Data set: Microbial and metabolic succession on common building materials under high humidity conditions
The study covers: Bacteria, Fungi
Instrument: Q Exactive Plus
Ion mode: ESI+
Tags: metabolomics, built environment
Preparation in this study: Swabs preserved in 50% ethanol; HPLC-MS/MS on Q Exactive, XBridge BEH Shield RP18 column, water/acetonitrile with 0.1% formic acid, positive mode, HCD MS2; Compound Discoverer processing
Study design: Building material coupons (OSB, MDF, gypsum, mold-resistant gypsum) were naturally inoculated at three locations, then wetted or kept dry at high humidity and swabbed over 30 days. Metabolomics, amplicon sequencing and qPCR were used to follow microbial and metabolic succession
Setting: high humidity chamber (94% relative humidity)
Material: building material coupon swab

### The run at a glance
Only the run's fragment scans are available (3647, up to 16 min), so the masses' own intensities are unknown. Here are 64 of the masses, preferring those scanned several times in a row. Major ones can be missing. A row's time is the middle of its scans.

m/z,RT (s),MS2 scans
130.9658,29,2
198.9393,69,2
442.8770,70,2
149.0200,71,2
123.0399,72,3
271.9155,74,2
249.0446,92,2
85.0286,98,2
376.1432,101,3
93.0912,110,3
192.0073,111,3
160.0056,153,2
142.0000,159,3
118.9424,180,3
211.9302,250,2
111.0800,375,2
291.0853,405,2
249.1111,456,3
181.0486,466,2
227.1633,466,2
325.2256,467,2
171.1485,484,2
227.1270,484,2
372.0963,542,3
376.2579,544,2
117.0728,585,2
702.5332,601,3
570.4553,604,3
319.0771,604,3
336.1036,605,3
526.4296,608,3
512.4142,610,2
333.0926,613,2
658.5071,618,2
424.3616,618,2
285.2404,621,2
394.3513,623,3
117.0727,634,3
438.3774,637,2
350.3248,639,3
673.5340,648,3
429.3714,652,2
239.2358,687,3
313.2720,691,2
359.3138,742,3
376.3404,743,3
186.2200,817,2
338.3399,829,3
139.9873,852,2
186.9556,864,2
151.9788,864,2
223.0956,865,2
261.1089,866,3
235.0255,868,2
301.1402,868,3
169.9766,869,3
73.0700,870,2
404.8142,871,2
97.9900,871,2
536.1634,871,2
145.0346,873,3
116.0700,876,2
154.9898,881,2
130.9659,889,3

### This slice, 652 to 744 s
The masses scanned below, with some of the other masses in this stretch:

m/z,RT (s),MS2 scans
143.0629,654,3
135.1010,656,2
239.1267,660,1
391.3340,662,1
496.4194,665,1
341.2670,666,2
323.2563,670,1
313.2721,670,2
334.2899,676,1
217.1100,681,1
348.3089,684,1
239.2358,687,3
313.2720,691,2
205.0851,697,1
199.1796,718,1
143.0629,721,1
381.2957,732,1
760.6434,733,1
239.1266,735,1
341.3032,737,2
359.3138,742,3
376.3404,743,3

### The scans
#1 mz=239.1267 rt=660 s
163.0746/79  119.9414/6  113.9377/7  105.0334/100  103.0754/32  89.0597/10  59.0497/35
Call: Ion C13H19O4+, likely [M+H]+ of C13H18O4; structure open. Estimated probability 0.99.
Chance of each structure for C13H18O4 [M+H]+:
- 2-[2-(2-methoxyethoxy)ethoxy]-1-phenylethanone, COCCOCCOCC(=O)c1ccccc1: 0.14
- 1-(2-hydroxypropoxy)propan-2-yl benzoate, CC(O)COCC(C)OC(=O)c1ccccc1: 0.09
- something else: 0.77
Assigned peaks:
- m/z 59.0497 C3H7O+ (C10H12O3 lost)
- m/z 89.0597 C4H9O2+ (C9H10O2 lost)
- m/z 103.0754 C5H11O2+ (C8H8O2 lost)
- m/z 105.0334 C7H5O+ (C6H14O3 lost)
- m/z 163.0746 C10H11O2+ (C3H8O2 lost)

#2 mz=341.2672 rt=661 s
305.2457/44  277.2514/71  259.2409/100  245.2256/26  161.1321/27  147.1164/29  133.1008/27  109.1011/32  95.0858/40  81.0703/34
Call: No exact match. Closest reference: Neodihydroprotolichesterinic acid, CC1C(=O)OC(CCCCCCCCCC(C)(C)C)C1C(=O)O ([M+H]+ 327.2530), shifted by +14.0157 (+CH2). (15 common, 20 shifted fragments) Formula C20H36O4, [M+H]+. Reads as one more CH2 (methylated form or homolog). The link is tentative.
Assigned peaks:
- m/z 81.0703 C6H9+
- m/z 95.0858 C7H11+
- m/z 109.1011 C8H13+
- m/z 133.1008 C10H13+
- m/z 147.1164 C11H15+
- m/z 161.1321 C12H17+
- m/z 245.2256 C18H29+
- m/z 259.2409 C19H31+
- m/z 277.2514 C19H33O+ (CH2O2 + H2O lost)
- m/z 305.2457 C20H33O2+ (2 H2O lost)

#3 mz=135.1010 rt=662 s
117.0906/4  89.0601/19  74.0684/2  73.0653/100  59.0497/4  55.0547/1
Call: Composition C6H15O3+; not identified further. Estimated probability 1.00. Class: Organooxygen compounds.
Assigned peaks:
- m/z 73.0653 C4H9O+ (C2H6O2 lost)
- m/z 89.0601 C4H9O2+ (C2H6O lost)

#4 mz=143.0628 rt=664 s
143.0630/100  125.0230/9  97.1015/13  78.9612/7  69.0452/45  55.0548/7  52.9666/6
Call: Ion C6H11N2S+, likely [M+H]+ of C6H10N2S; structure open. Estimated probability 0.93.
Chance of each structure for C6H10N2S [M+H]+:
- 3-imidazol-1-ylpropane-1-thiol, SCCCn1ccnc1: 0.21
- something else: 0.79
Assigned peaks:
- m/z 55.0548 C4H7+ (C2H4N2S lost)
- m/z 69.0452 C3H5N2+ (C3H6S lost)
- m/z 143.0630 precursor

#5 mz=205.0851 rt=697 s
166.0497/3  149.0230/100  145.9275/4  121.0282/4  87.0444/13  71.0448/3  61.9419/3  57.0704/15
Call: Composition C12H13O3+; not identified further. Estimated probability 1.00.
Assigned peaks:
- m/z 57.0704 C4H9+ (C8H4O3 lost)
- m/z 87.0444 C4H7O2+ (C8H6O lost)
- m/z 149.0230 C8H5O3+ (C4H8 lost)

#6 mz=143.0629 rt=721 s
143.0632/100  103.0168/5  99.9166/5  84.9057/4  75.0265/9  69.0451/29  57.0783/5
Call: Ion C6H11N2S+, likely [M+H]+ of C6H10N2S; structure open. Estimated probability 0.95.
Chance of each structure for C6H10N2S [M+H]+:
- 3-imidazol-1-ylpropane-1-thiol, SCCCn1ccnc1: 0.19
- 2-pyrazol-1-ylpropane-2-thiol, CC(C)(S)n1cccn1: 0.07
- 1-imidazol-1-ylpropane-2-thiol, CC(S)Cn1ccnc1: 0.07
- something else: 0.67
Assigned peaks:
- m/z 69.0451 C3H5N2+ (C3H6S lost)
- m/z 75.0265 C3H7S+ (C3H4N2 lost)
- m/z 143.0632 precursor

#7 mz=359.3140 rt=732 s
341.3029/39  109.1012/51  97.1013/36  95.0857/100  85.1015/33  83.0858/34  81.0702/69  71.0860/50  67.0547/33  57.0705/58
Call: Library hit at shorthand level: MG 18:0 | C21H42O4 | [M+H]+.
Assigned peaks:
- m/z 57.0705 C4H9+
- m/z 67.0547 C5H7+
- m/z 71.0860 C5H11+
- m/z 81.0702 C6H9+
- m/z 83.0858 C6H11+
- m/z 85.1015 C6H13+
- m/z 95.0857 C7H11+
- m/z 97.1013 C7H13+
- m/z 109.1012 C8H13+
- m/z 341.3029 C21H41O3+ (H2O lost)

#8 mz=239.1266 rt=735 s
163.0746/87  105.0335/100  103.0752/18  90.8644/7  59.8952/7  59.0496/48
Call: Ion C13H19O4+, likely [M+H]+ of C13H18O4; structure open. Estimated probability 0.98.
Chance of each structure for C13H18O4 [M+H]+:
- 2-[2-(2-methoxyethoxy)ethoxy]-1-phenylethanone, COCCOCCOCC(=O)c1ccccc1: 0.14
- 1-(2-hydroxypropoxy)propan-2-yl benzoate, CC(O)COCC(C)OC(=O)c1ccccc1: 0.09
- something else: 0.77
Assigned peaks:
- m/z 59.0496 C3H7O+ (C10H12O3 lost)
- m/z 103.0752 C5H11O2+ (C8H8O2 lost)
- m/z 105.0335 C7H5O+ (C6H14O3 lost)
- m/z 163.0746 C10H11O2+ (C3H8O2 lost)

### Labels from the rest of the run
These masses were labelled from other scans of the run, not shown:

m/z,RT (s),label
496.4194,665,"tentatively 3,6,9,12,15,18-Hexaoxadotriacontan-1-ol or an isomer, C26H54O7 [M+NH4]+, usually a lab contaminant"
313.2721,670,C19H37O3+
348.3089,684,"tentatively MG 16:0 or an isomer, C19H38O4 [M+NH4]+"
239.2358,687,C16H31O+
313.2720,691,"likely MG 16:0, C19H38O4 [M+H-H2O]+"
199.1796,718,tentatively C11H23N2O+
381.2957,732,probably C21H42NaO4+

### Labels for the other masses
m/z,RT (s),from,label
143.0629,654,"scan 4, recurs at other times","probably C6H10N2S [M+H]+ (perhaps background, or a peak's tail)"
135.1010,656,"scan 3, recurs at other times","C6H15O3+ (perhaps background, or a peak's tail)"
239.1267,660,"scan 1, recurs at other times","probably C13H18O4 [M+H]+ (perhaps background, or a peak's tail)"
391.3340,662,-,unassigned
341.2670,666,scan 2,probably C20H36O4 [M+H]+
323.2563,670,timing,probably [M+H-H2O]+ of the molecule that gives 341.2670 (C20H36O4)
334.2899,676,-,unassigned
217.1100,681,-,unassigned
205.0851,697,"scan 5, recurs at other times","C12H13O3+ (perhaps background, or a peak's tail)"
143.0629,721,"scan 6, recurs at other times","probably C6H10N2S [M+H]+ (perhaps background, or a peak's tail)"
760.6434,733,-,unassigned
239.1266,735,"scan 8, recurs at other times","probably C13H18O4 [M+H]+ (perhaps background, or a peak's tail)"
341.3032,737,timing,probably [M+H-H2O]+ of the molecule that gives 359.3138 (putatively MG 18:0)
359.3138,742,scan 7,"putatively MG 18:0, C21H42O4 [M+H]+"
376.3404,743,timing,probably [M+NH4]+ of the molecule that gives 359.3138 (putatively MG 18:0)

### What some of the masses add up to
- At 666 s, 2 masses probably come from one molecule, C20H36O4: 341.2670 [M+H]+ and 323.2563 [M+H-H2O]+.
- At 742 s, 3 masses probably come from one molecule, putatively MG 18:0 (C21H42O4): 359.3138 [M+H]+, 376.3404 [M+NH4]+ and 341.3032 [M+H-H2O]+.